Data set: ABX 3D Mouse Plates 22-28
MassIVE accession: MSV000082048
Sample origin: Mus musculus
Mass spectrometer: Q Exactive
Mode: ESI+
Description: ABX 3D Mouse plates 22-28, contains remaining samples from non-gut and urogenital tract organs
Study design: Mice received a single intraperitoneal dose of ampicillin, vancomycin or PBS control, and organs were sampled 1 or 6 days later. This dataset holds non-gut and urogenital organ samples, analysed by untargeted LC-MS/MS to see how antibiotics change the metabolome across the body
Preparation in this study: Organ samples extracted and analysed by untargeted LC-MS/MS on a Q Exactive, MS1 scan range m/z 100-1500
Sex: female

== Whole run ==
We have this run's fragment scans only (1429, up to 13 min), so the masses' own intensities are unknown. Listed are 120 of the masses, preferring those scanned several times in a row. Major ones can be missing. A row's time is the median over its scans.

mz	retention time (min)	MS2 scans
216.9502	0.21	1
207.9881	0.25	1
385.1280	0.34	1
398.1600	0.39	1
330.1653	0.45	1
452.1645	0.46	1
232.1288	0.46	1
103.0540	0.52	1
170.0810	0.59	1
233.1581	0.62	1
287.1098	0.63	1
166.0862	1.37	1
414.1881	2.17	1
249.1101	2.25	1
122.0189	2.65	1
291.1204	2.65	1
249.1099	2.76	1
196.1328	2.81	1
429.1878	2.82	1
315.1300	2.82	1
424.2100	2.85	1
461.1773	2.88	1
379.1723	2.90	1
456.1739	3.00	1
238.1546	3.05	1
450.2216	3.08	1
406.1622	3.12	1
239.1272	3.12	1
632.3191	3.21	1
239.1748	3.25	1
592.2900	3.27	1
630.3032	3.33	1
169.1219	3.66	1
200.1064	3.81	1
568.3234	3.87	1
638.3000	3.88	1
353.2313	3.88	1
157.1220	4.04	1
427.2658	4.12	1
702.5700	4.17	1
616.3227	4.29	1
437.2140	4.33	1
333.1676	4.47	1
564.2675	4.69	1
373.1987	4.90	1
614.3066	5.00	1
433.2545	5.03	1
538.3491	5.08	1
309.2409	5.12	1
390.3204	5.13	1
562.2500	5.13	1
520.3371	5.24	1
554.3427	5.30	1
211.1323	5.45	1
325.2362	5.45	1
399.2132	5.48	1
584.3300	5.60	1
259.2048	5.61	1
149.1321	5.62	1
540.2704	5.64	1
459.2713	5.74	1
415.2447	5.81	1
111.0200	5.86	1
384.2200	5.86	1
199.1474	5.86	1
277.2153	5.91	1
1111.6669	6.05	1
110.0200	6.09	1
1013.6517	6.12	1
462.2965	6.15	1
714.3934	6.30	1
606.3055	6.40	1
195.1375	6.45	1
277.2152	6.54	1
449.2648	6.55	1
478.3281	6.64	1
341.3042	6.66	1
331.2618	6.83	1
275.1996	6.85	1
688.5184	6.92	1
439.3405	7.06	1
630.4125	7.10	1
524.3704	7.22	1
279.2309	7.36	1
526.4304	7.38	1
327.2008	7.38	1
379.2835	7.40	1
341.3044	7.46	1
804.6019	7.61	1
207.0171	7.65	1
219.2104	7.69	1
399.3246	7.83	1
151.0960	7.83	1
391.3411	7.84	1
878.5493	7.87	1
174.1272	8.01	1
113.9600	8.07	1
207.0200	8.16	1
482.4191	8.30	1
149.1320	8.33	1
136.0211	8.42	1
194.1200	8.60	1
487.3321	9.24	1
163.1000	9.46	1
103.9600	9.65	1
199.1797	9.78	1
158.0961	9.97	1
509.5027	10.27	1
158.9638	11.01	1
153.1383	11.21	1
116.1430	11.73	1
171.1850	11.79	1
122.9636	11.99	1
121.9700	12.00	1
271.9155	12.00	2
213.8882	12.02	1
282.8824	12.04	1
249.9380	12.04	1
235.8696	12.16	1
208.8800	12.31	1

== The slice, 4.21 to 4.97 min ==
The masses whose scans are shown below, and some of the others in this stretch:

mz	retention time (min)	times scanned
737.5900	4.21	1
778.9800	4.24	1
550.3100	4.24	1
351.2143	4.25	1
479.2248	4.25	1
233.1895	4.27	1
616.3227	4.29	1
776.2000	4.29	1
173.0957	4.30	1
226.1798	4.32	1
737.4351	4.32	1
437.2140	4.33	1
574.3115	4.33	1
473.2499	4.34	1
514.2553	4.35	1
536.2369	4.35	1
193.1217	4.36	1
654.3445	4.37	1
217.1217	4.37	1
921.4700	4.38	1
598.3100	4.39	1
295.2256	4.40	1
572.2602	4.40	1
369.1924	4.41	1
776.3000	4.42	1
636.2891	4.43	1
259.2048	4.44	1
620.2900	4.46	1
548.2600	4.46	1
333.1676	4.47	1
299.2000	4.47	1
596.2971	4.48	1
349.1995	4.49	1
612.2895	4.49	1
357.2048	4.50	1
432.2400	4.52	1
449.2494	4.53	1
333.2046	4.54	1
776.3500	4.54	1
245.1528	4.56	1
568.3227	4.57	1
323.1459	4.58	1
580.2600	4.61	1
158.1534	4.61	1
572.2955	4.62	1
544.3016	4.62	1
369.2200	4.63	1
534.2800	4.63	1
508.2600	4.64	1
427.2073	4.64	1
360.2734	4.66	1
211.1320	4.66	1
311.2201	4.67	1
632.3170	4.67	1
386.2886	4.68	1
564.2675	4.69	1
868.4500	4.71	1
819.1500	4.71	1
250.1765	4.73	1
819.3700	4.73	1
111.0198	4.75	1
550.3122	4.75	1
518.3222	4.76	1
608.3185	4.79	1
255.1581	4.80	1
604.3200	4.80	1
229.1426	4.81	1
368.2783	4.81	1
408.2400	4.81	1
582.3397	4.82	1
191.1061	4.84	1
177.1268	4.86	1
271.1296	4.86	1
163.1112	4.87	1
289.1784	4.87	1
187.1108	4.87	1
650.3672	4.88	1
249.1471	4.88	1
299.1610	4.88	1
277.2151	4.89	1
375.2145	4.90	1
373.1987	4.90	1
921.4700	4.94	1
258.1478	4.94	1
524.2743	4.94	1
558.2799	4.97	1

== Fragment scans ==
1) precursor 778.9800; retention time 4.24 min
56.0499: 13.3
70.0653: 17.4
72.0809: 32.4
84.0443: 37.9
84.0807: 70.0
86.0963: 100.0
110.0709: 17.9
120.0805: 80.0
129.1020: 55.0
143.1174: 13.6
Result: Small ions: 143.1174 C7H15N2O+, 129.1020 C6H13N2O+, 120.0805 C8H10N+, 110.0709 C5H8N3+, 86.0963 C5H12N+, 84.0807 C5H10N+, 84.0443 C4H6NO+, 72.0809 C4H10N+, 70.0653 C4H8N+, 56.0499 C3H6N+. Possible markers: 120.0805 (phenylalanine immonium), 110.0709 (histidine immonium), 84.0807 (lysine or pipecolate immonium). Formula: undetermined. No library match.

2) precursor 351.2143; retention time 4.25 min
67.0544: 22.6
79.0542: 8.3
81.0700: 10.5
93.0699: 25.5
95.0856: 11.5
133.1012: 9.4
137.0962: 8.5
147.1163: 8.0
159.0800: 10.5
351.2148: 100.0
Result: Small ions: 147.1163 C11H15+, 137.0962 C9H13O+, 133.1012 C10H13+, 95.0856 C7H11+, 93.0699 C7H9+, 81.0700 C6H9+, 79.0542 C6H7+, 67.0544 C5H7+. Formula: undetermined. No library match.

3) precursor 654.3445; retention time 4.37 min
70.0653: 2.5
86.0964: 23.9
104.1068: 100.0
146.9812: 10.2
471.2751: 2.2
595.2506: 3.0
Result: Small ions: 104.1068 C5H14NO+, 86.0964 C5H12N+. Possible markers: 104.1068 (choline), 86.0964 (leucine or isoleucine immonium). Formula: undetermined. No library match.

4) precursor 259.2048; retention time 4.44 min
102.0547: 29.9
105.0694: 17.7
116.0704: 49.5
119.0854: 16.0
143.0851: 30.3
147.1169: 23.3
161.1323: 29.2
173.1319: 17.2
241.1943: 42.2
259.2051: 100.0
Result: The ion is C18H27O+. (p = 1.00).
Peak formulas, by exact mass: 259.2051 C18H27O+ precursor | 241.1943 C18H25+ (loss of H2O) | 173.1319 C13H17+ (loss of C5H10O) | 161.1323 C12H17+ (loss of C6H10O) | 147.1169 C11H15+ (loss of C7H12O) | 143.0851 C11H11+ (loss of C7H16O) | 119.0854 C9H11+ (loss of C9H16O) | 105.0694 C8H9+ (loss of C10H18O)

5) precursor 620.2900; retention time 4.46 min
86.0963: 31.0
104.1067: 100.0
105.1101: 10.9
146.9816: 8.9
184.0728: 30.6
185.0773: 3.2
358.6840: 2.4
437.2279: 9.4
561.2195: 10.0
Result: Small ions: 104.1067 C5H14NO+, 86.0963 C5H12N+. Possible markers: 104.1067 (choline). Formula: undetermined. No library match.

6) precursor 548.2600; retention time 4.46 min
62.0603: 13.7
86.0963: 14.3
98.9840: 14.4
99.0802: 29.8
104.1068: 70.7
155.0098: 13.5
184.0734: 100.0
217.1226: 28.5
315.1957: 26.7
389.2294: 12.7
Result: Tentative formulas, best first: C25H43NO10P+ 0.54; C30H39NNaO7+ 0.19. Under C25H43NO10P+: fragments: 389.2294 C16H38O8P+, 315.1957 C20H27O3+, 217.1226 C14H17O2+, 184.0734 C5H15NO4P+, 155.0098 C3H8O5P+, 104.1068 C5H14NO+, 99.0802 C6H11O+, 98.9840 H4O4P+, 86.0963 C5H12N+, 62.0603 C2H8NO+. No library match.

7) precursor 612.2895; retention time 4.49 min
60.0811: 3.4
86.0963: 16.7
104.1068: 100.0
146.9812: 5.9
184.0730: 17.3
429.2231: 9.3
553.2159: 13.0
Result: Best ion formula, uncertain: C28H48NNaO10P+. (p = 0.66).
Peak formulas, by exact mass: 553.2159 C25H39NaO10P+ (loss of C3H9N) | 146.9812 C2H5NaO4P+ | 104.1068 C5H14NO+ | 86.0963 C5H12N+

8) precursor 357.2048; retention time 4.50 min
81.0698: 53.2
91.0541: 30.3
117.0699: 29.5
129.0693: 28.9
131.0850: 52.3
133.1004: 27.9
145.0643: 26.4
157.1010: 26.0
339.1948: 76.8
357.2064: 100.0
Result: The ion is C22H29O4+. (p = 1.00).
Peak formulas, by exact mass: 357.2064 C22H29O4+ precursor | 339.1948 C22H27O3+ (loss of H2O) | 157.1010 C12H13+ | 145.0643 C10H9O+ | 133.1004 C10H13+ | 131.0850 C10H11+ | 129.0693 C10H9+ | 117.0699 C9H9+ | 91.0541 C7H7+ | 81.0698 C6H9+

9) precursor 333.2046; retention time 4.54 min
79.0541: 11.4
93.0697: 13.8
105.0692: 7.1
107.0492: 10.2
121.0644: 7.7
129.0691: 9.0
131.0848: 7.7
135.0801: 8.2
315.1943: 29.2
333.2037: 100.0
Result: The ion is C20H29O4+. (p = 1.00).
Peak formulas, by exact mass: 333.2037 C20H29O4+ precursor | 315.1943 C20H27O3+ (loss of H2O) | 135.0801 C9H11O+ (loss of C11H18O3) | 131.0848 C10H11+ | 129.0691 C10H9+ | 121.0644 C8H9O+ | 107.0492 C7H7O+ | 105.0692 C8H9+ | 93.0697 C7H9+ | 79.0541 C6H7+

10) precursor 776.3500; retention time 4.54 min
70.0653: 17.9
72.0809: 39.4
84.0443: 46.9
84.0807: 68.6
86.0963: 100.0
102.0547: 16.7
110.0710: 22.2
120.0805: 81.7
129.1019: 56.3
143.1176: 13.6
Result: Small ions: 143.1176 C7H15N2O+, 129.1019 C6H13N2O+, 120.0805 C8H10N+, 110.0710 C5H8N3+, 102.0547 C4H8NO2+, 86.0963 C5H12N+, 84.0807 C5H10N+, 84.0443 C4H6NO+, 72.0809 C4H10N+, 70.0653 C4H8N+. Possible markers: 120.0805 (phenylalanine immonium), 110.0710 (histidine immonium), 84.0807 (lysine or pipecolate immonium). Formula: undetermined. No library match.

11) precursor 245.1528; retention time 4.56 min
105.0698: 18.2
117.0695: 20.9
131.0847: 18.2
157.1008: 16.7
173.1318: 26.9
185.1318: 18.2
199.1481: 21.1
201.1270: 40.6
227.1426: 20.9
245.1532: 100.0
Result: The ion is C16H21O2+. (p = 1.00).
Peak formulas, by exact mass: 245.1532 C16H21O2+ precursor | 227.1426 C16H19O+ (loss of H2O) | 201.1270 C14H17O+ (loss of C2H4O) | 199.1481 C15H19+ (loss of CH2O2) | 185.1318 C14H17+ (loss of C2H4O2) | 173.1318 C13H17+ (loss of C3H4O2) | 157.1008 C12H13+ (loss of C4H8O2) | 131.0847 C10H11+ (loss of C6H10O2) | 117.0695 C9H9+ (loss of C7H12O2) | 105.0698 C8H9+ (loss of C8H12O2)

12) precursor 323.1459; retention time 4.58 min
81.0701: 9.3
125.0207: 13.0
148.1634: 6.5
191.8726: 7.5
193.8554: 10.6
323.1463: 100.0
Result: Best ion formula, uncertain: C15H24NaO6+.

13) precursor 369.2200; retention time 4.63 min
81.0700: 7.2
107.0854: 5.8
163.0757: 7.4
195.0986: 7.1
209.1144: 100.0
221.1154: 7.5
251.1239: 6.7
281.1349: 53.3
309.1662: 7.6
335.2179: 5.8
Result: Small ions: 107.0854 C8H11+, 81.0700 C6H9+. Formula: undetermined. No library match.

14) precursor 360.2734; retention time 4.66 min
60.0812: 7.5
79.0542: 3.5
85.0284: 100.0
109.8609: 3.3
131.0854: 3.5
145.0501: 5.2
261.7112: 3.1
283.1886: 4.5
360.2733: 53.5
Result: Fragments are those of a acylcarnitine. Mass fits CAR 12:0;O, C19H37NO5, as [M+H]+.
Peak formulas, by exact mass: 360.2733 C19H38NO5+ precursor | 145.0501 C6H9O4+ | 85.0284 C4H5O2+ | 60.0812 C3H10N+

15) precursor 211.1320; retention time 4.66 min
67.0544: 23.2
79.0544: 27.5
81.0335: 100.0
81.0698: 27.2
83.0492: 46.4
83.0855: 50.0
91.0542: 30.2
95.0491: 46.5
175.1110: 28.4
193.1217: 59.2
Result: The ion is C12H19O3+. (p = 1.00).
Peak formulas, by exact mass: 193.1217 C12H17O2+ (loss of H2O) | 175.1110 C12H15O+ (loss of 2 H2O) | 95.0491 C6H7O+ (loss of C6H12O2) | 91.0542 C7H7+ (loss of C5H12O3) | 83.0855 C6H11+ (loss of C6H8O3) | 83.0492 C5H7O+ (loss of C7H12O2) | 81.0698 C6H9+ (loss of C6H10O3) | 81.0335 C5H5O+ (loss of C7H14O2) | 79.0544 C6H7+ (loss of C6H12O3) | 67.0544 C5H7+ (loss of C7H12O3)

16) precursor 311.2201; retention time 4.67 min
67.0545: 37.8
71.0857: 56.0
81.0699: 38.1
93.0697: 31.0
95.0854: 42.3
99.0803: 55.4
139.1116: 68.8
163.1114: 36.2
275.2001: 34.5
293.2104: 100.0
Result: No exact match. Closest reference: FA 18:3;O ([M+H]+ 295.2268), shifted by +15.9949 (+O). Ion C18H31O4+, neutral C18H30O4. The scaffold is a hypothesis.
Peak formulas, by exact mass: 293.2104 C18H29O3+ (loss of H2O) | 163.1114 C11H15O+ (loss of C7H16O3) | 139.1116 C9H15O+ (loss of C9H16O3) | 99.0803 C6H11O+ | 95.0854 C7H11+ | 93.0697 C7H9+ | 81.0699 C6H9+ | 71.0857 C5H11+ | 67.0545 C5H7+

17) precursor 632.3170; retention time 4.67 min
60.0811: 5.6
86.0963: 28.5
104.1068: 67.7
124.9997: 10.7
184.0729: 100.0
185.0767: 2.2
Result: Small ions: 104.1068 C5H14NO+, 86.0963 C5H12N+, 60.0811 C3H10N+. Possible markers: 104.1068 (choline). Formula: undetermined. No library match.

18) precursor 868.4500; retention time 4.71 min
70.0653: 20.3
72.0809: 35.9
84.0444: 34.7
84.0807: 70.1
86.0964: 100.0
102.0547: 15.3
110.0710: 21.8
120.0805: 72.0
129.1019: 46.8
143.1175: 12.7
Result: Small ions: 143.1175 C7H15N2O+, 129.1019 C6H13N2O+, 120.0805 C8H10N+, 110.0710 C5H8N3+, 102.0547 C4H8NO2+, 86.0964 C5H12N+, 84.0807 C5H10N+, 84.0444 C4H6NO+, 72.0809 C4H10N+, 70.0653 C4H8N+. Possible markers: 120.0805 (phenylalanine immonium), 110.0710 (histidine immonium), 84.0807 (lysine or pipecolate immonium). Formula: undetermined. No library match.

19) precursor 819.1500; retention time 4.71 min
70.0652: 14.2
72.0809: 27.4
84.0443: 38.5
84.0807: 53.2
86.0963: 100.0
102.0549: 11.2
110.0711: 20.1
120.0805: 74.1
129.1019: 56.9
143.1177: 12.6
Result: Small ions: 143.1177 C7H15N2O+, 129.1019 C6H13N2O+, 120.0805 C8H10N+, 110.0711 C5H8N3+, 102.0549 C4H8NO2+, 86.0963 C5H12N+, 84.0807 C5H10N+, 84.0443 C4H6NO+, 72.0809 C4H10N+, 70.0652 C4H8N+. Possible markers: 120.0805 (phenylalanine immonium), 110.0711 (histidine immonium), 84.0807 (lysine or pipecolate immonium). Formula: undetermined. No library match.

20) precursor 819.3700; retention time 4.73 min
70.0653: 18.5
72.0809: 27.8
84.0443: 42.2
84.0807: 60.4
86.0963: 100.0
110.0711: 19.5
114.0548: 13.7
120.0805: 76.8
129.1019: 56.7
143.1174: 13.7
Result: Small ions: 143.1174 C7H15N2O+, 129.1019 C6H13N2O+, 120.0805 C8H10N+, 114.0548 C5H8NO2+, 110.0711 C5H8N3+, 86.0963 C5H12N+, 84.0807 C5H10N+, 84.0443 C4H6NO+, 72.0809 C4H10N+, 70.0653 C4H8N+. Possible markers: 120.0805 (phenylalanine immonium), 110.0711 (histidine immonium), 84.0807 (lysine or pipecolate immonium). Formula: undetermined. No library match.

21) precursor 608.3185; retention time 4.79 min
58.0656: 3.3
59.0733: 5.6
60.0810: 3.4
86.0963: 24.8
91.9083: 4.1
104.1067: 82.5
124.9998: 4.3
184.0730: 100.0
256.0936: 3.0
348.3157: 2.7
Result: Small ions: 104.1067 C5H14NO+, 86.0963 C5H12N+. Possible markers: 104.1067 (choline). Tentative formulas, best first: C28H51NO11P+ 0.48; C33H47NNaO8+ 0.13. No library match.

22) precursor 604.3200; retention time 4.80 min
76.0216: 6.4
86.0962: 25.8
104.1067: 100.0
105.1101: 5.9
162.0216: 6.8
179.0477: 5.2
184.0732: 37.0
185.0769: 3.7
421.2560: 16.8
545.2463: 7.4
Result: The ion is C27H52NNaO10P+. Another ion of the same compound would help confirm this. (p = 0.93).
Peak formulas, by exact mass: 545.2463 C24H43NaO10P+ (loss of C3H9N) | 104.1067 C5H14NO+ | 86.0962 C5H12N+

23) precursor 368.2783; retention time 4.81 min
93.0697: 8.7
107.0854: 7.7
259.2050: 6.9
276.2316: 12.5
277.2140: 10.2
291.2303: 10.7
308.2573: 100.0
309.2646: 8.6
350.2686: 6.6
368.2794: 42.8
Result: The ion is C21H38NO4+. (p = 1.00).
Peak formulas, by exact mass: 368.2794 C21H38NO4+ precursor | 350.2686 C21H36NO3+ (loss of H2O) | 308.2573 C19H34NO2+ (loss of C2H4O2) | 291.2303 C19H31O2+ (loss of C2H7NO2) | 276.2316 C18H30NO+ (loss of C3H8O3) | 259.2050 C18H27O+ | 107.0854 C8H11+ | 93.0697 C7H9+

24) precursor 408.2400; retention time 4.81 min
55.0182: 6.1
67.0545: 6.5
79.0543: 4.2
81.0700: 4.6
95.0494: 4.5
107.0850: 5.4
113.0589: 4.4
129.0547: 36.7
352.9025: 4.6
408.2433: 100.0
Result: Small ions: 129.0547 C6H9O3+, 107.0850 C8H11+, 95.0494 C6H7O+, 81.0700 C6H9+, 79.0543 C6H7+, 67.0545 C5H7+, 55.0182 C3H3O+. Tentative formulas, best first: C19H38NO6S+ 0.33. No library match.

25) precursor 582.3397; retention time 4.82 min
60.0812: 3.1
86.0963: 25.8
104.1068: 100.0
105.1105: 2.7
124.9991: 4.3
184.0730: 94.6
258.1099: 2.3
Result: Small ions: 104.1068 C5H14NO+, 86.0963 C5H12N+. Possible markers: 104.1068 (choline). Tentative formulas, best first: C32H49NNaO7+ 0.13. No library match.

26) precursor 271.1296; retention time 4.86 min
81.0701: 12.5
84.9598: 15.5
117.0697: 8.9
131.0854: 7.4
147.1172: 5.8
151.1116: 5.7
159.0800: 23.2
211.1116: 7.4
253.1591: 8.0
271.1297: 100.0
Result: Best ion formula, uncertain: C15H20NaO3+. (p = 0.66).
Peak formulas, by exact mass: 271.1297 C15H20NaO3+ precursor | 211.1116 C15H15O+ | 159.0800 C11H11O+ (loss of C4H9NaO2) | 151.1116 C10H15O+ (loss of C5H5NaO2) | 147.1172 C11H15+ (loss of C4H5NaO3) | 131.0854 C10H11+ (loss of C5H9NaO3) | 117.0697 C9H9+ (loss of C6H11NaO3) | 81.0701 C6H9+ (loss of C9H11NaO3)
Possible structures for C15H20O3 [M+Na]+ (probability): Glechomafuran, Cc1coc2c1CC1OC1(C)CCC1OC1(C)C2, p=0.10 | not listed, p=0.90

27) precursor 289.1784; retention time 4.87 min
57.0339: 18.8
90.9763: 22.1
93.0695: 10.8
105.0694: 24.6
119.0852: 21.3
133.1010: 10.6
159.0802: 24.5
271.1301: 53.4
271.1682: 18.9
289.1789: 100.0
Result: Best ion formula, uncertain: C18H25O3+. (p = 0.67).
Peak formulas, by exact mass: 289.1789 C18H25O3+ precursor | 271.1682 C18H23O2+ (loss of H2O) | 159.0802 C11H11O+ (loss of C7H14O2) | 133.1010 C10H13+ (loss of C8H12O3) | 119.0852 C9H11+ (loss of C9H14O3) | 105.0694 C8H9+ (loss of C10H16O3) | 93.0695 C7H9+ (loss of C11H16O3) | 57.0339 C3H5O+

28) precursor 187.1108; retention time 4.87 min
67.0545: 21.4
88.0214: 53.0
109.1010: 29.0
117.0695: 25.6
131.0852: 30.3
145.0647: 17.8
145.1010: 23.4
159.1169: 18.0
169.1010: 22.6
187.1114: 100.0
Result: Best ion formula, uncertain: C13H15O+. (p = 0.54).
Peak formulas, by exact mass: 187.1114 C13H15O+ precursor | 169.1010 C13H13+ (loss of H2O) | 159.1169 C12H15+ (loss of CO) | 145.1010 C11H13+ (loss of C2H2O) | 145.0647 C10H9O+ (loss of C3H6) | 131.0852 C10H11+ (loss of C3H4O) | 117.0695 C9H9+ (loss of C4H6O) | 67.0545 C5H7+ (loss of C8H8O)

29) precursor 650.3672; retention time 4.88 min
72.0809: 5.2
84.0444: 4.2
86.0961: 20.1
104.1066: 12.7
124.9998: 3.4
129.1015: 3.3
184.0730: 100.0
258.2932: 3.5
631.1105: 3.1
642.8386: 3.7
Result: Best ion formula, uncertain: C31H57NO11P+. (p = 0.79). Likely class: Glycerophospholipids.
Peak formulas, by exact mass: 184.0730 C5H15NO4P+ | 104.1066 C5H14NO+ | 86.0961 C5H12N+ | 84.0444 C4H6NO+ | 72.0809 C4H10N+

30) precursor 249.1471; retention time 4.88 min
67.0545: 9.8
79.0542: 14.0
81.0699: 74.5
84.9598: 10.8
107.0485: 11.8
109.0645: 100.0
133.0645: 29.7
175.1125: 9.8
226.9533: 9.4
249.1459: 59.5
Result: Small ions: 109.0645 C7H9O+, 81.0699 C6H9+, 79.0542 C6H7+, 67.0545 C5H7+. Tentative formulas, best first: C15H21O3+ 0.38. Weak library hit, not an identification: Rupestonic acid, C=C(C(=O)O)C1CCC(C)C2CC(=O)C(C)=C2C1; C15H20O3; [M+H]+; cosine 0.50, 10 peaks. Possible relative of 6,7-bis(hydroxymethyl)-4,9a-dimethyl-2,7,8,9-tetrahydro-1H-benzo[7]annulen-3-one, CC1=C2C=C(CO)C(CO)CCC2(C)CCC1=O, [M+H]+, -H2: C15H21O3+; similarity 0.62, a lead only.

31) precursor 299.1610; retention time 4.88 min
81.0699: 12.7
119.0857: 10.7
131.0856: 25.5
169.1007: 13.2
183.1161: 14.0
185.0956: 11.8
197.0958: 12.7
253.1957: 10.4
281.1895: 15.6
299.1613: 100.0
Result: Small ions: 131.0856 C10H11+, 119.0857 C9H11+, 81.0699 C6H9+. Formula: undetermined. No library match.

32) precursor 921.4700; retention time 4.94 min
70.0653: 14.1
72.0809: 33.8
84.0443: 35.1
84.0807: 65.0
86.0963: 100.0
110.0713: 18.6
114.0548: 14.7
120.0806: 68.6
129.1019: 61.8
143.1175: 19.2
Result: Small ions: 143.1175 C7H15N2O+, 129.1019 C6H13N2O+, 120.0806 C8H10N+, 114.0548 C5H8NO2+, 110.0713 C5H8N3+, 86.0963 C5H12N+, 84.0807 C5H10N+, 84.0443 C4H6NO+, 72.0809 C4H10N+, 70.0653 C4H8N+. Possible markers: 120.0806 (phenylalanine immonium), 110.0713 (histidine immonium), 84.0807 (lysine or pipecolate immonium). Formula: undetermined. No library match.

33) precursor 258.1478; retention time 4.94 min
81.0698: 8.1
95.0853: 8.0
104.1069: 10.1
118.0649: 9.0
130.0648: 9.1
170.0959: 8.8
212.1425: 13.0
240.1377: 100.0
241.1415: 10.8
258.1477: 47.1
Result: Ion C16H20NO2+, likely [M+H]+ of C16H19NO2; structure open. (p = 0.82).
Peak formulas, by exact mass: 258.1477 C16H20NO2+ precursor | 240.1377 C16H18NO+ (loss of H2O) | 212.1425 C15H18N+ (loss of CH2O2) | 170.0959 C12H12N+ (loss of C4H8O2) | 130.0648 C9H8N+ (loss of C7H12O2) | 118.0649 C8H8N+ (loss of C8H12O2) | 104.1069 C5H14NO+ (loss of C11H6O) | 95.0853 C7H11+ (loss of C9H9NO2) | 81.0698 C6H9+ (loss of C10H11NO2)

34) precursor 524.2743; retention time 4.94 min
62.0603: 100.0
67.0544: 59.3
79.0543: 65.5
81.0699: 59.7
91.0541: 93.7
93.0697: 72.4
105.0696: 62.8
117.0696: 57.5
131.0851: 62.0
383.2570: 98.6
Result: Level 4: C27H42NO7P | [M+H]+.
Peak formulas, by exact mass: 383.2570 C25H35O3+ (loss of C2H8NO4P) | 131.0851 C10H11+ | 117.0696 C9H9+ | 105.0696 C8H9+ | 93.0697 C7H9+ | 91.0541 C7H7+ | 81.0699 C6H9+ | 79.0543 C6H7+ | 67.0544 C5H7+ | 62.0603 C2H8NO+

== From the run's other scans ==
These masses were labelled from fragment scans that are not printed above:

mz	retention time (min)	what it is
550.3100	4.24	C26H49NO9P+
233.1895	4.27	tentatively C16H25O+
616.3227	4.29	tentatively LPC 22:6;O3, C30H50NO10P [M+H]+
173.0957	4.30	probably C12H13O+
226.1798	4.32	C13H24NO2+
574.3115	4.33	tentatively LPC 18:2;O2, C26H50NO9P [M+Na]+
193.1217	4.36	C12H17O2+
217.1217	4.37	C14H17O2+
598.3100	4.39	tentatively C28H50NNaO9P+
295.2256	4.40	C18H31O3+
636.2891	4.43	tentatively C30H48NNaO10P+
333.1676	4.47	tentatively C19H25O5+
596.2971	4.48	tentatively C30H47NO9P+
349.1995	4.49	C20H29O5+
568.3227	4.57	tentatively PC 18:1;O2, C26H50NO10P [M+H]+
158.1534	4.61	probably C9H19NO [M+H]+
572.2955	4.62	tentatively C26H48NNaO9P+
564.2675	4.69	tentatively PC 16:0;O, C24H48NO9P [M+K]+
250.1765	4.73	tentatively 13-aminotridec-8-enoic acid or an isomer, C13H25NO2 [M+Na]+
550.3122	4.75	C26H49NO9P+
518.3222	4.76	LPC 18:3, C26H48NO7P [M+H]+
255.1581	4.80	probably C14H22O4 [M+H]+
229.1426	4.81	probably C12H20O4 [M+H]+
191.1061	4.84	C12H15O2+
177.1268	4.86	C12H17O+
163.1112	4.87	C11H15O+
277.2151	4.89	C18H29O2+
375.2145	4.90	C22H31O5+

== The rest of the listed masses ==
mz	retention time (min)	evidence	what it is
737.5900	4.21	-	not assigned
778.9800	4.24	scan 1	not assigned
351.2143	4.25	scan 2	not assigned
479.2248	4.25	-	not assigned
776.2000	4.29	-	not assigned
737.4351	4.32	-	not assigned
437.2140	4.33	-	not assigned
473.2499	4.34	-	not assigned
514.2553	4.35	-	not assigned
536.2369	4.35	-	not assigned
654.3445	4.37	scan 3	not assigned
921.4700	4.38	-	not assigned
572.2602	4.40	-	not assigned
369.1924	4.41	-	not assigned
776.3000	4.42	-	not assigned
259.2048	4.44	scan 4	C18H27O+
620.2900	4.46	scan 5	not assigned
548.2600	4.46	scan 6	not assigned
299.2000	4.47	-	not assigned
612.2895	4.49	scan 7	tentatively C28H48NNaO10P+
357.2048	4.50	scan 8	C22H29O4+
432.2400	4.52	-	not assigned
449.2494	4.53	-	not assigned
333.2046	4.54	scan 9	C20H29O4+
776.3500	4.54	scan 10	not assigned
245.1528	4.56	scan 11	C16H21O2+
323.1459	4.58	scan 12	tentatively C15H24NaO6+
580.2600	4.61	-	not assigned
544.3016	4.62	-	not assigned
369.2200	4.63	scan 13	not assigned
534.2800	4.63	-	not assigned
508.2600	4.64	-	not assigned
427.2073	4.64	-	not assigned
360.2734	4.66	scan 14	CAR 12:0;O, C19H37NO5 [M+H]+
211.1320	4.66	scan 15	C12H19O3+
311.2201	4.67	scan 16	probably C18H30O4 [M+H]+
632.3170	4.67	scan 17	not assigned
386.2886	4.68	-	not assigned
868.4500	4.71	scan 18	not assigned
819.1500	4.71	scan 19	not assigned
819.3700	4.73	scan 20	not assigned
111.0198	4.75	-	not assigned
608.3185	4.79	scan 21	not assigned
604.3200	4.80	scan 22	probably C27H52NNaO10P+
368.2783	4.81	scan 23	C21H38NO4+
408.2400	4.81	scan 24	not assigned
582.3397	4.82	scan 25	not assigned
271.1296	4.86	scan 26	tentatively C15H20NaO3+
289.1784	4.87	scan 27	tentatively C18H25O3+
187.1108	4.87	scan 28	tentatively C13H15O+
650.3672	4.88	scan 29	tentatively C31H57NO11P+
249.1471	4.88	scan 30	not assigned
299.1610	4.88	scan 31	not assigned
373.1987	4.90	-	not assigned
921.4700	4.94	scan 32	not assigned
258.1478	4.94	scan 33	probably C16H19NO2 [M+H]+
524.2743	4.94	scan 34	probably C27H42NO7P [M+H]+
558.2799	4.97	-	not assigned